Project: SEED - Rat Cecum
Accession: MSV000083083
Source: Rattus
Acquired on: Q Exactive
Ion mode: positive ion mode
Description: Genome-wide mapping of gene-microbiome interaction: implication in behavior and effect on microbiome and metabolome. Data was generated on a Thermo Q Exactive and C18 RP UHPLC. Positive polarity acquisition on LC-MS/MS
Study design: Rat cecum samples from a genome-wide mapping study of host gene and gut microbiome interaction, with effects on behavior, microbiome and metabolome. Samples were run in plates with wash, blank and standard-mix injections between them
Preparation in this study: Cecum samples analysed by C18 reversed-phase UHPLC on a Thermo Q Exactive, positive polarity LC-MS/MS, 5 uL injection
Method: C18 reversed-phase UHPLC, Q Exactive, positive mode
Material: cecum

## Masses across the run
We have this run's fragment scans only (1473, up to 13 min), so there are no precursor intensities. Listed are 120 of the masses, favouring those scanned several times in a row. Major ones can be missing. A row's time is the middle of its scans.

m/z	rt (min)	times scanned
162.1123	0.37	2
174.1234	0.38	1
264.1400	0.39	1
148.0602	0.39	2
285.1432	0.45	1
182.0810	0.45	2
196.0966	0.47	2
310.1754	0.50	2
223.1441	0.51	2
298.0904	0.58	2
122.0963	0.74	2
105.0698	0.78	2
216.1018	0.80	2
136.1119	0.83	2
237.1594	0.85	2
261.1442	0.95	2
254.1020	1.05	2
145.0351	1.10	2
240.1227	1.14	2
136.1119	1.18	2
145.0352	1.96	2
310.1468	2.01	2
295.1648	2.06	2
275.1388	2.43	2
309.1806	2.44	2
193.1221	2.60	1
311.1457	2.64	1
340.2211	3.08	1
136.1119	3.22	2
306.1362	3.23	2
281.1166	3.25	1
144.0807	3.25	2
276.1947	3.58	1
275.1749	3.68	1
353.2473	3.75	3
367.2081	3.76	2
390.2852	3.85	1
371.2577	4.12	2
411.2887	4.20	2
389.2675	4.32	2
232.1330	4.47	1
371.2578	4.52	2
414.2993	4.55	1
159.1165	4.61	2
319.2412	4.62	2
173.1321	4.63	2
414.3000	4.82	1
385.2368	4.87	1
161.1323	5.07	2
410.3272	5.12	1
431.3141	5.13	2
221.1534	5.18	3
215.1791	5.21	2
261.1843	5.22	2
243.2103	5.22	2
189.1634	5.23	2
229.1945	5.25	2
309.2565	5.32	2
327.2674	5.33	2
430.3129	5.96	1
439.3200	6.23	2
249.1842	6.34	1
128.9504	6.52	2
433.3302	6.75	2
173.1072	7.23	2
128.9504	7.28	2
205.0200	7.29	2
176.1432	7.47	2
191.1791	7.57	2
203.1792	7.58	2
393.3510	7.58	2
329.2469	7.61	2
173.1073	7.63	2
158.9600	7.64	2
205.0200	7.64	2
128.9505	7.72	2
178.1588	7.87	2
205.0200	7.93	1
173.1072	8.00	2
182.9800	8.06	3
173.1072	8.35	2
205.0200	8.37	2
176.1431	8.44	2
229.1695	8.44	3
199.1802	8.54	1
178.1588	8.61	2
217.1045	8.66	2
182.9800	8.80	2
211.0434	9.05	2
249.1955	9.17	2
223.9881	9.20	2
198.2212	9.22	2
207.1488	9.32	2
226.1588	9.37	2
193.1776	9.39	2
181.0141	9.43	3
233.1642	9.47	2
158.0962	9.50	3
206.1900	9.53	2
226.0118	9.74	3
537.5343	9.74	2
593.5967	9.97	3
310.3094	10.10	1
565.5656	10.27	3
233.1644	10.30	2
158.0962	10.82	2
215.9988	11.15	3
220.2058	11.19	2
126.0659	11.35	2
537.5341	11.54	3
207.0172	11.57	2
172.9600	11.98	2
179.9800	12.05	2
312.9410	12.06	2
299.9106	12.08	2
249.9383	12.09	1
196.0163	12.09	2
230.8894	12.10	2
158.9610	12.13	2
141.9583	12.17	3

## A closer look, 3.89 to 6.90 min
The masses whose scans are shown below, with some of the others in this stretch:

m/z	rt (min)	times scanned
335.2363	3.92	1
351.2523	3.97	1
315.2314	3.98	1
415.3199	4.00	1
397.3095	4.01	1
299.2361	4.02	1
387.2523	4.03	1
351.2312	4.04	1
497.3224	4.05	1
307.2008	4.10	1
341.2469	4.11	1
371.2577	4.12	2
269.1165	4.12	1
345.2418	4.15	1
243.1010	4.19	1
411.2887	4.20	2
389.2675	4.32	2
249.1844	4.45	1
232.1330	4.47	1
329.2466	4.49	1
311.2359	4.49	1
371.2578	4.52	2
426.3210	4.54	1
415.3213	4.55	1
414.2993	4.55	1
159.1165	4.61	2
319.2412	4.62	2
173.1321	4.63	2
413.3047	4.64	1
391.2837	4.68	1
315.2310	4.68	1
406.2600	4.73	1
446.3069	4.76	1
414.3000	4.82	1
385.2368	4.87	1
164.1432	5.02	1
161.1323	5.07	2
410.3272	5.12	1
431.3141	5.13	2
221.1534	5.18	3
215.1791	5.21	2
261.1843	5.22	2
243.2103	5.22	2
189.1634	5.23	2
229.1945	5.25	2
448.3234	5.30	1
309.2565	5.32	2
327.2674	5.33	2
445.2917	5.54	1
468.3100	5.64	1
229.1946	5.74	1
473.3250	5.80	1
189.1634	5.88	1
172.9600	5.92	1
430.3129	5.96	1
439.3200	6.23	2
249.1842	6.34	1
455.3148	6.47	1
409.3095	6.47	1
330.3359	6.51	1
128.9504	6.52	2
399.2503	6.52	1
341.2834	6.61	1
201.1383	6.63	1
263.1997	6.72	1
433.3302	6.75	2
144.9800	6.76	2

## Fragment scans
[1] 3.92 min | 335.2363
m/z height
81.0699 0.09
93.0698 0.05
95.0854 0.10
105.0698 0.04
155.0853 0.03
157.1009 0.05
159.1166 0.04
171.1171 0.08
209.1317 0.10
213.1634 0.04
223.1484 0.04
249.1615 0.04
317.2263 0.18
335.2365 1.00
Composition C24H31O+; not identified further. Confidence 0.97.
Annotated peaks: 81.0699 C6H9+; 93.0698 C7H9+; 95.0854 C7H11+; 105.0698 C8H9+; 155.0853 C12H11+; 157.1009 C12H13+; 159.1166 C12H15+; 171.1171 C13H15+; 209.1317 C16H17+; 213.1634 C16H21+; 223.1484 C17H19+; 317.2263 C24H29+ (H2O lost); 335.2365 C24H31O+ precursor

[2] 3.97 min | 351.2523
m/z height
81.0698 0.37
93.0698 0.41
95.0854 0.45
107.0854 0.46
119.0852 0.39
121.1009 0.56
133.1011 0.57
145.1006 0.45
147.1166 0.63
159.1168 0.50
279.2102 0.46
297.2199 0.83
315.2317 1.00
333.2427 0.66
C21H35O4+; most likely C21H34O4 as [M+H]+. No structure assigned. Confidence 0.95. Class: Steroids and steroid derivatives.
Annotated peaks: 81.0698 C6H9+; 93.0698 C7H9+; 95.0854 C7H11+; 107.0854 C8H11+; 119.0852 C9H11+; 121.1009 C9H13+; 133.1011 C10H13+; 145.1006 C11H13+; 147.1166 C11H15+; 159.1168 C12H15+; 279.2102 C21H27+; 297.2199 C21H29O+ (3 H2O lost); 315.2317 C21H31O2+ (2 H2O lost); 333.2427 C21H33O3+ (H2O lost)
Chance of each structure for C21H34O4 [M+H]+: 3alpha,20alpha,21-Trihydroxy-5beta-pregnane-11-one, CC12CC(=O)C3C(CCC4CC(O)CCC43C)C1CCC2C(O)CO: 0.30; Pregnanetriolone, CC(O)C1(O)CCC2C3CCC4CC(O)CCC4(C)C3C(=O)CC21C: 0.07; not listed: 0.63

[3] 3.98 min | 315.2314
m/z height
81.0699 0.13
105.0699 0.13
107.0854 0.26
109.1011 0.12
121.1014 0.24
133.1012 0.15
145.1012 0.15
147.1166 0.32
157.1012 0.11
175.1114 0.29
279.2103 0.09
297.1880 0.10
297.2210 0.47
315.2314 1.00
Appears at about the same time as scan 2, and the two masses fit one molecule, C21H34O4, as [M+H]+ there and [M+H-2H2O]+ here. So this ion is probably C21H31O2+.
Annotated peaks: 81.0699 C6H9+; 105.0699 C8H9+; 107.0854 C8H11+; 109.1011 C8H13+; 121.1014 C9H13+; 133.1012 C10H13+; 145.1012 C11H13+; 147.1166 C11H15+; 157.1012 C12H13+; 175.1114 C12H15O+; 279.2103 C21H27+ (2 H2O lost); 297.2210 C21H29O+ (H2O lost); 315.2314 C21H31O2+ precursor

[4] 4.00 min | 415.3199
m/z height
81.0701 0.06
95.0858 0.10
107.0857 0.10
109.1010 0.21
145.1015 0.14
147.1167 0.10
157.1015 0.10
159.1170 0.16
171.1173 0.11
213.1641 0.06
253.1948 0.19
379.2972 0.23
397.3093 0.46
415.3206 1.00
Composition C27H43O3+; not identified further. Confidence 1.00. Class: Steroids and steroid derivatives.
Annotated peaks: 81.0701 C6H9+; 95.0858 C7H11+; 107.0857 C8H11+; 109.1010 C8H13+; 145.1015 C11H13+; 147.1167 C11H15+; 157.1015 C12H13+; 159.1170 C12H15+; 171.1173 C13H15+; 213.1641 C16H21+; 253.1948 C19H25+; 397.3093 C27H41O2+ (H2O lost); 415.3206 C27H43O3+ precursor

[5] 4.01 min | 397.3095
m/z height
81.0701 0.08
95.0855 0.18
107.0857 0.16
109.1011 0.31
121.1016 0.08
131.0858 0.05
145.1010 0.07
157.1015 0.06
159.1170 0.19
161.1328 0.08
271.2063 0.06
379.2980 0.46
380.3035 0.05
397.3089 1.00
Composition C27H41O2+; not identified further. Confidence 1.00. Class: Steroids and steroid derivatives.
Annotated peaks: 81.0701 C6H9+; 95.0855 C7H11+; 107.0857 C8H11+; 109.1011 C8H13+; 121.1016 C9H13+; 131.0858 C10H11+; 145.1010 C11H13+; 157.1015 C12H13+; 159.1170 C12H15+; 161.1328 C12H17+; 379.2980 C27H39O+ (H2O lost); 397.3089 C27H41O2+ precursor

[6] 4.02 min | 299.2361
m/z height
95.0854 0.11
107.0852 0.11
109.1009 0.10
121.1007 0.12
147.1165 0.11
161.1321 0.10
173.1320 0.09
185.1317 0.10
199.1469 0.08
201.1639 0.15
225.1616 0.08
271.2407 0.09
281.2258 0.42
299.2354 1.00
Composition C21H31O+; not identified further. Confidence 1.00. Class: Steroids and steroid derivatives.
Annotated peaks: 95.0854 C7H11+; 107.0852 C8H11+; 109.1009 C8H13+; 121.1007 C9H13+; 147.1165 C11H15+; 161.1321 C12H17+; 173.1320 C13H17+; 185.1317 C14H17+; 199.1469 C15H19+; 201.1639 C15H21+ (C6H10O lost); 271.2407 C20H31+ (CO lost); 281.2258 C21H29+ (H2O lost); 299.2354 C21H31O+ precursor

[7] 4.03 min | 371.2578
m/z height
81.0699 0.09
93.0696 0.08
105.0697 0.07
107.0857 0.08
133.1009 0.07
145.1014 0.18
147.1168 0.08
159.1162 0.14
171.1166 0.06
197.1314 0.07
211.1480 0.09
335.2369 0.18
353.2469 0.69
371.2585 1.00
Level 3: related to the [M+H-H2O]+ ion of Deoxycholic acid, CC(CCC(=O)O)C1CCC2C3CCC4CC(O)CCC4(C)C3CC(O)C12C, with -H4 (-4.0313 Da). Ion formula C24H35O3+. Treat the relationship as a lead only.
Annotated peaks: 81.0699 C6H9+; 93.0696 C7H9+; 105.0697 C8H9+; 107.0857 C8H11+; 133.1009 C10H13+; 145.1014 C11H13+; 147.1168 C11H15+; 159.1162 C12H15+; 171.1166 C13H15+; 197.1314 C15H17+; 211.1480 C16H19+; 335.2369 C24H31O+ (2 H2O lost); 353.2469 C24H33O2+ (H2O lost); 371.2585 C24H35O3+ precursor

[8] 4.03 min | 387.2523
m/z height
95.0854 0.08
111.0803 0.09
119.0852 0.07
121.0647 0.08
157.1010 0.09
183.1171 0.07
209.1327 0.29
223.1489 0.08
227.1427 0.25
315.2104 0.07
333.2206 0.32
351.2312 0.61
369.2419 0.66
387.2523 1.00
Composition C24H35O4+; not identified further. Confidence 1.00. Class: Steroids and steroid derivatives.
Annotated peaks: 95.0854 C7H11+; 111.0803 C7H11O+; 119.0852 C9H11+; 121.0647 C8H9O+; 157.1010 C12H13+; 183.1171 C14H15+; 209.1327 C16H17+; 227.1427 C16H19O+; 315.2104 C24H27+; 333.2206 C24H29O+ (3 H2O lost); 351.2312 C24H31O2+ (2 H2O lost); 369.2419 C24H33O3+ (H2O lost); 387.2523 C24H35O4+ precursor

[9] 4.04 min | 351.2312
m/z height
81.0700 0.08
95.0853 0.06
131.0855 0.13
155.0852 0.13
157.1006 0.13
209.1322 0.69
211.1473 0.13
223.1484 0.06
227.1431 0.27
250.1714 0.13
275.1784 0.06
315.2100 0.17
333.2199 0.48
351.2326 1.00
Tentative composition C24H31O2+. Confidence 0.73.
Annotated peaks: 81.0700 C6H9+; 95.0853 C7H11+; 131.0855 C10H11+; 155.0852 C12H11+; 157.1006 C12H13+; 209.1322 C16H17+; 211.1473 C16H19+; 223.1484 C17H19+; 227.1431 C16H19O+; 250.1714 C19H22+•; 275.1784 C21H23+ (C3H8O2 lost); 315.2100 C24H27+ (2 H2O lost); 333.2199 C24H29O+ (H2O lost); 351.2326 C24H31O2+ precursor

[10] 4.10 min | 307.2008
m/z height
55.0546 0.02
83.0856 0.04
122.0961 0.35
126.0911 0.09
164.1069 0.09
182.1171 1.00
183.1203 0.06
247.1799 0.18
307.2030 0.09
Tentative composition C17H27N2O3+. Confidence 0.51.
Annotated peaks: 83.0856 C6H11+; 122.0961 C8H12N+; 126.0911 C7H12NO+; 164.1069 C10H14NO+; 182.1171 C10H16NO2+; 247.1799 C15H23N2O+ (C2H4O2 lost); 307.2030 C17H27N2O3+ precursor

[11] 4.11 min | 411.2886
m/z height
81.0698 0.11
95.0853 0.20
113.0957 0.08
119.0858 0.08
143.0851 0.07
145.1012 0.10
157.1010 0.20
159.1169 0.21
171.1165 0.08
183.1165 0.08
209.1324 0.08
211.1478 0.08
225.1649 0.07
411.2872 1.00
Composition C27H39O3+; not identified further. Confidence 1.00. Class: Steroids and steroid derivatives.
Annotated peaks: 81.0698 C6H9+; 95.0853 C7H11+; 113.0957 C7H13O+; 119.0858 C9H11+; 143.0851 C11H11+; 145.1012 C11H13+; 157.1010 C12H13+; 159.1169 C12H15+; 171.1165 C13H15+; 183.1165 C14H15+; 209.1324 C16H17+; 211.1478 C16H19+; 411.2872 C27H39O3+ precursor

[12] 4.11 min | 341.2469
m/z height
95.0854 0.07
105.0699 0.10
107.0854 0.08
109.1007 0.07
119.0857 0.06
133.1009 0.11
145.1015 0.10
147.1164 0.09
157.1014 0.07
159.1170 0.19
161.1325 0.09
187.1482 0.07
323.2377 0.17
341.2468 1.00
Composition C23H33O2+; not identified further. Confidence 0.99.
Annotated peaks: 95.0854 C7H11+; 105.0699 C8H9+; 107.0854 C8H11+; 109.1007 C8H13+; 119.0857 C9H11+; 133.1009 C10H13+; 145.1015 C11H13+; 147.1164 C11H15+; 157.1014 C12H13+; 159.1170 C12H15+; 161.1325 C12H17+; 187.1482 C14H19+; 341.2468 C23H33O2+ precursor
Chance of each structure: CC12CCC(O)CC1=CCC1C2CCC2(C)C(c3ccoc3)CCC12 as [M+H]+: 0.14; CC12CCC(O)CC1=CCC1C2CCC2(C)C(C3COC(=O)C3)CCC12 as [M+H-H2O]+: 0.07; CC(=CC(=O)O)C1CCC2C3CC=C4CC(O)CCC4(C)C3CCC12C as [M+H-H2O]+: 0.05; CC12CCCC=C1C=CC1C2CCC2(C)C(CCC(=O)O)C3CC3C12 as [M+H]+: 0.04; not listed: 0.70

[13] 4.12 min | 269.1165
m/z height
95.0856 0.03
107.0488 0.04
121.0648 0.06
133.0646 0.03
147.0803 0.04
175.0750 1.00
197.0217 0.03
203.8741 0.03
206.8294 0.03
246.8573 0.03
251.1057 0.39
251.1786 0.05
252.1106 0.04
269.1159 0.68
Composition C17H17O3+; not identified further. Confidence 1.00.
Annotated peaks: 107.0488 C7H7O+; 121.0648 C8H9O+; 175.0750 C11H11O2+ (C6H6O lost); 251.1057 C17H15O2+ (H2O lost); 269.1159 C17H17O3+ precursor

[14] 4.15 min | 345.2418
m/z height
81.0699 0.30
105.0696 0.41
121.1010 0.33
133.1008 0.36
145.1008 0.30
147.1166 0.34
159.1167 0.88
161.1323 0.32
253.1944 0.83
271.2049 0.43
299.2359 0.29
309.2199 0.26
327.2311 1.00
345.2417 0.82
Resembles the [M+H]+ spectrum of pregnenolone (CC(=O)C1CCC2C3CC=C4CC(O)CCC4(C)C3CCC12C, m/z 317.2475); the precursor differs by +CO. That gives C22H32O3 ([M+H]+). The formula is firmer than the structure.
Annotated peaks: 81.0699 C6H9+; 105.0696 C8H9+; 121.1010 C9H13+; 133.1008 C10H13+; 145.1008 C11H13+; 147.1166 C11H15+; 159.1167 C12H15+; 161.1323 C12H17+; 299.2359 C21H31O+ (CH2O2 lost); 309.2199 C22H29O+ (2 H2O lost); 327.2311 C22H31O2+ (H2O lost); 345.2417 C22H33O3+ precursor

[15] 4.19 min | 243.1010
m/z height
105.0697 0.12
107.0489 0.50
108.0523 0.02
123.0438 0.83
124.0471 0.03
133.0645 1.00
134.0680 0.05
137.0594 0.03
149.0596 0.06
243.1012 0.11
[M+H]+ of Equol (C15H14O3); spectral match. c1cc2c(cc1O)OCC(c1ccc(O)cc1)C2. Belongs to Phenylpropanoids and polyketides / Isoflavonoids.
Annotated peaks: 105.0697 C8H9+; 107.0489 C7H7O+ hydroxybenzyl; 123.0438 C7H7O2+; 133.0645 C9H9O+; 137.0594 C8H9O2+; 149.0596 C9H9O2+ (*C1COc2cc(O)ccc2C1); 243.1012 C15H15O3+ precursor

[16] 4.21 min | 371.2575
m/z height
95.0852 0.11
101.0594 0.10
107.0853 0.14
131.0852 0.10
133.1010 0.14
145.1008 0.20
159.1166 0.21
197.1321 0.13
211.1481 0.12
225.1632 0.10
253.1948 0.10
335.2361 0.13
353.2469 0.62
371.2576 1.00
Composition C24H35O3+; not identified further. Confidence 1.00. Class: Steroids and steroid derivatives.
Annotated peaks: 95.0852 C7H11+; 101.0594 C5H9O2+; 107.0853 C8H11+; 131.0852 C10H11+; 133.1010 C10H13+; 145.1008 C11H13+; 159.1166 C12H15+; 197.1321 C15H17+; 211.1481 C16H19+; 225.1632 C17H21+; 253.1948 C19H25+; 335.2361 C24H31O+ (2 H2O lost); 353.2469 C24H33O2+ (H2O lost); 371.2576 C24H35O3+ precursor

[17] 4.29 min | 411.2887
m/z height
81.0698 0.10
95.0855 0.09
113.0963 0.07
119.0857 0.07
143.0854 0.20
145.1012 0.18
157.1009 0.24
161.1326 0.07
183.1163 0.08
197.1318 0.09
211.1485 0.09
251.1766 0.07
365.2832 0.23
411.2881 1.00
Composition C27H39O3+; not identified further. Confidence 1.00. Class: Steroids and steroid derivatives.
Annotated peaks: 81.0698 C6H9+; 95.0855 C7H11+; 113.0963 C7H13O+; 119.0857 C9H11+; 143.0854 C11H11+; 145.1012 C11H13+; 157.1009 C12H13+; 161.1326 C12H17+; 183.1163 C14H15+; 197.1318 C15H17+; 211.1485 C16H19+; 365.2832 C26H37O+ (CH2O2 lost); 411.2881 C27H39O3+ precursor

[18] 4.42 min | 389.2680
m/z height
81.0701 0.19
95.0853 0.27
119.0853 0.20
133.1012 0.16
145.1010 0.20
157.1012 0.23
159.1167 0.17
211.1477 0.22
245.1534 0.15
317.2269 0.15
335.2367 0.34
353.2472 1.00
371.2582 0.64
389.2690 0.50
Neutral formula C24H40O6 ([M+H-2H2O]+); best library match 3alpha,6beta,7beta,12alpha-Tetrahydroxy-5beta-cholan-24-oic Acid, SMILES CC(CCC(=O)O)C1CCC2C3C(O)C(O)C4CC(O)CCC4(C)C3CC(O)C12C. Ambiguous: 2b-Hydroxycholate (CC(CCC(=O)O)C1CCC2C3C(O)CC4CC(O)C(O)CC4(C)C3CC(O)C12C) fits too.
Annotated peaks: 95.0853 C7H11+; 119.0853 C9H11+; 133.1012 C10H13+; 145.1010 C11H13+; 157.1012 C12H13+; 159.1167 C12H15+; 211.1477 C16H19+; 245.1534 C16H21O2+; 317.2269 C24H29+; 335.2367 C24H31O+ (3 H2O lost); 353.2472 C24H33O2+ (2 H2O lost); 371.2582 C24H35O3+ (H2O lost); 389.2690 C24H37O4+ precursor

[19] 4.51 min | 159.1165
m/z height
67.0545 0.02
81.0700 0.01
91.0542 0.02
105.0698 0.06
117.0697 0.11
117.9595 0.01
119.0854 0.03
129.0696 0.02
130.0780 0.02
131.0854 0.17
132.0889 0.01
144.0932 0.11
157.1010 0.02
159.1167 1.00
Composition C12H15+; not identified further. Confidence 1.00.
Annotated peaks: 67.0545 C5H7+ (C7H8 lost); 81.0700 C6H9+ (C6H6 lost); 91.0542 C7H7+ (C5H8 lost); 105.0698 C8H9+ (C4H6 lost); 117.0697 C9H9+ (C3H6 lost); 119.0854 C9H11+ (C3H4 lost); 129.0696 C10H9+ (C2H6 lost); 130.0780 C10H10+•; 131.0854 C10H11+ (C2H4 lost); 144.0932 C11H12+•; 159.1167 C12H15+ precursor

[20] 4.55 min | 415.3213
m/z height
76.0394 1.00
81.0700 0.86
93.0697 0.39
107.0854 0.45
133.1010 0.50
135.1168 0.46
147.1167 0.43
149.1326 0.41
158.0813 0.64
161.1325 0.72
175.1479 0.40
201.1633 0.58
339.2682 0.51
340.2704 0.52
Tentative composition C27H43O3+. A better scan would help confirm this. Confidence 0.88.
Annotated peaks: 81.0700 C6H9+; 93.0697 C7H9+; 107.0854 C8H11+; 133.1010 C10H13+; 135.1168 C10H15+; 147.1167 C11H15+; 149.1326 C11H17+; 161.1325 C12H17+; 175.1479 C13H19+; 201.1633 C15H21+; 339.2682 C24H35O+ (C3H8O2 lost)
Chance of each structure for C27H42O3 [M+H]+: CC(C)=CCCC(C)C1CCC2C3=CC(O)C4C(=O)C(C)(CCC4O)C3CCC21C: 0.06; CC(CC#CC(C)(C)O)C1CCC2C(=CC=C3CC(O)C(C)C(O)C3)CCCC21C: 0.05; not listed: 0.89

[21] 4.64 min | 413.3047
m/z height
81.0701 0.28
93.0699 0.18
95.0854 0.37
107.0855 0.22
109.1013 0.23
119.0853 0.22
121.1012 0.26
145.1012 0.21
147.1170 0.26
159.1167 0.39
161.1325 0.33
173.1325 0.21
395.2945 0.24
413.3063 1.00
Level 3: related to the [M+H-H2O]+ ion of 9-acetyl-17-hydroxy-10,14-dimethyl-20-oxahexacyclo[11.9.0.0<2,10>.0<4,9>.0<14, 19>.0<19,21>]docosane, CC(=O)C12CCCCC1CC1C3CC4OC45CC(O)CCC5(C)C3CCC12C, with +C2H4O (+44.0262 Da). Ion formula C27H41O3+. The scaffold is a hypothesis.
Annotated peaks: 81.0701 C6H9+; 93.0699 C7H9+; 95.0854 C7H11+; 107.0855 C8H11+; 109.1013 C8H13+; 119.0853 C9H11+; 121.1012 C9H13+; 145.1012 C11H13+; 147.1170 C11H15+; 159.1167 C12H15+; 161.1325 C12H17+; 173.1325 C13H17+; 395.2945 C27H39O2+ (H2O lost); 413.3063 C27H41O3+ precursor

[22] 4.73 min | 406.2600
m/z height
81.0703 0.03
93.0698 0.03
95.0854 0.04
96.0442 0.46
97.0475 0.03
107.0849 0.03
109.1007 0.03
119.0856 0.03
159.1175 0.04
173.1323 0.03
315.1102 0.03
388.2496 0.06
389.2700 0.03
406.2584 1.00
Composition C23H36NO5+; not identified further. Confidence 0.98.
Annotated peaks: 81.0703 C6H9+; 93.0698 C7H9+; 95.0854 C7H11+; 96.0442 C5H6NO+; 107.0849 C8H11+; 109.1007 C8H13+; 119.0856 C9H11+; 159.1175 C12H15+; 173.1323 C13H17+; 406.2584 C23H36NO5+ precursor

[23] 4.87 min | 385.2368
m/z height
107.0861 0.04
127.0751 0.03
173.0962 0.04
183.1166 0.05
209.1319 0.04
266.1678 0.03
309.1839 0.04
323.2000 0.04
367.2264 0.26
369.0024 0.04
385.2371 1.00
Composition C24H33O4+; not identified further. Confidence 0.98. Class: Steroids and steroid derivatives.
Annotated peaks: 107.0861 C8H11+; 127.0751 C7H11O2+; 173.0962 C12H13O+; 183.1166 C14H15+; 209.1319 C16H17+; 309.1839 C21H25O2+ (C3H8O2 lost); 323.2000 C22H27O2+ (C2H6O2 lost); 367.2264 C24H31O3+ (H2O lost); 385.2371 C24H33O4+ precursor

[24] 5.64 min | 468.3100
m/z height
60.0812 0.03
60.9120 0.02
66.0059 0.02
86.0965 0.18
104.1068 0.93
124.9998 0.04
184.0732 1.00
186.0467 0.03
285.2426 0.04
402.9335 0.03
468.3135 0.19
Composition C22H47NO7P+; not identified further. Confidence 1.00. Class: Glycerophospholipids.
Annotated peaks: 86.0965 C5H12N+; 104.1068 C5H14NO+; 124.9998 C2H6O4P+; 184.0732 C5H15NO4P+

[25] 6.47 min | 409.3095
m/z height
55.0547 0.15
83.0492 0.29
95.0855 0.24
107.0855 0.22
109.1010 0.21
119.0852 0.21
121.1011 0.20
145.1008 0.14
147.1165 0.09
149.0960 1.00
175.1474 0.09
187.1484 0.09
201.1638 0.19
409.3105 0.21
Tentative composition C28H41O2+. Confidence 0.75.
Annotated peaks: 55.0547 C4H7+; 83.0492 C5H7O+; 95.0855 C7H11+; 107.0855 C8H11+; 109.1010 C8H13+; 119.0852 C9H11+; 121.1011 C9H13+; 145.1008 C11H13+; 147.1165 C11H15+; 149.0960 C10H13O+; 175.1474 C13H19+; 187.1484 C14H19+; 201.1638 C15H21+; 409.3105 C28H41O2+ precursor

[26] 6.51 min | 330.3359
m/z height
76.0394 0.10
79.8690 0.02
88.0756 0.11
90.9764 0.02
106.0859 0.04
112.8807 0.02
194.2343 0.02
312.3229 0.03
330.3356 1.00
Composition C20H44NO2+; not identified further. Confidence 1.00.

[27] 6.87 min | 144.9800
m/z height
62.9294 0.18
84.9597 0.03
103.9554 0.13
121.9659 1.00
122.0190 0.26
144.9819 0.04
Reads as inorganic or metal-containing ion. Confidence 0.80.

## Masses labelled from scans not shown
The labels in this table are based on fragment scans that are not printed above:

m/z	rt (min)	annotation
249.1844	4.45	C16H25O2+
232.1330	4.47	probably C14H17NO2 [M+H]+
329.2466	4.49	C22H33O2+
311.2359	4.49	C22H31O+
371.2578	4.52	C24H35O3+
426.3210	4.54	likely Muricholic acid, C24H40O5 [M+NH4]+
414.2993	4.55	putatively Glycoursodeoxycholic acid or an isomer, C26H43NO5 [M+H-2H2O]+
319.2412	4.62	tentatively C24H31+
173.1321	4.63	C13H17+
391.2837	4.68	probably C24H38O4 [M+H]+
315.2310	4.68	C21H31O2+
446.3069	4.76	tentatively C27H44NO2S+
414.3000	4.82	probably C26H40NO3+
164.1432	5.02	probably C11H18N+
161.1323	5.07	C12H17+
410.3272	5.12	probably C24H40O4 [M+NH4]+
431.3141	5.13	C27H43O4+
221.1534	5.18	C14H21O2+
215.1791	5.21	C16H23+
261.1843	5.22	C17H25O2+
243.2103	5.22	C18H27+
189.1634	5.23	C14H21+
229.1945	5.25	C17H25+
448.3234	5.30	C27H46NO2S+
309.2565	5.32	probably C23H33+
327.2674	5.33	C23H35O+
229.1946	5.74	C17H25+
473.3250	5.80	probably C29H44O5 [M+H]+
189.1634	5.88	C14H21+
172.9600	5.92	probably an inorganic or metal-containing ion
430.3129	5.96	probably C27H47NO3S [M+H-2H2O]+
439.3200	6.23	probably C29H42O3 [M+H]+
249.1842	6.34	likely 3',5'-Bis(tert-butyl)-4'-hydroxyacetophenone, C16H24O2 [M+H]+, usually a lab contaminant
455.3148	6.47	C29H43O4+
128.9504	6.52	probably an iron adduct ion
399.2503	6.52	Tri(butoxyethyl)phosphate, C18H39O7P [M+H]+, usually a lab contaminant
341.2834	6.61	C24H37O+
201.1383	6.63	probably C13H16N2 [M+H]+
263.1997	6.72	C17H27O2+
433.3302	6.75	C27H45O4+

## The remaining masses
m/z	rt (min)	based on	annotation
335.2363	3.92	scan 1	C24H31O+
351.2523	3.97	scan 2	probably C21H34O4 [M+H]+
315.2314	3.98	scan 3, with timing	probably [M+H-2H2O]+ of the molecule that gives 351.2523 (C21H34O4)
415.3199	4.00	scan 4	C27H43O3+
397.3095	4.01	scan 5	C27H41O2+
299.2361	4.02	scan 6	C21H31O+
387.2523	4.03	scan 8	C24H35O4+
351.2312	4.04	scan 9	tentatively C24H31O2+
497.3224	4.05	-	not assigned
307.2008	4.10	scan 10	tentatively C17H27N2O3+
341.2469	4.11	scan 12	C23H33O2+
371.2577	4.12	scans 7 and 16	C24H35O3+
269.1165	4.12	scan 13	C17H17O3+
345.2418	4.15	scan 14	probably C22H32O3 [M+H]+
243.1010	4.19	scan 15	putatively Equol, C15H14O3 [M+H]+
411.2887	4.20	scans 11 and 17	C27H39O3+
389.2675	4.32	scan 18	putatively 3alpha,6beta,7beta,12alpha-Tetrahydroxy-5beta-cholan-24-oic Acid or an isomer, C24H40O6 [M+H-2H2O]+
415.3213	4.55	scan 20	tentatively C27H43O3+
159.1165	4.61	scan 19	C12H15+
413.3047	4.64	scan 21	C27H41O3+
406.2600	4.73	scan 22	C23H36NO5+
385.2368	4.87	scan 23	C24H33O4+
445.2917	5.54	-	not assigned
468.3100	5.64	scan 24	C22H47NO7P+
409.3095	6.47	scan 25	tentatively C28H41O2+
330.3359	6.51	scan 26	C20H44NO2+
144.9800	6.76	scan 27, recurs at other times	probably an inorganic or metal-containing ion (perhaps background, or a peak's tail)

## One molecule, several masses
- At 3.97 min, 2 masses probably come from one molecule, C21H34O4: 351.2523 [M+H]+ and 315.2314 [M+H-2H2O]+.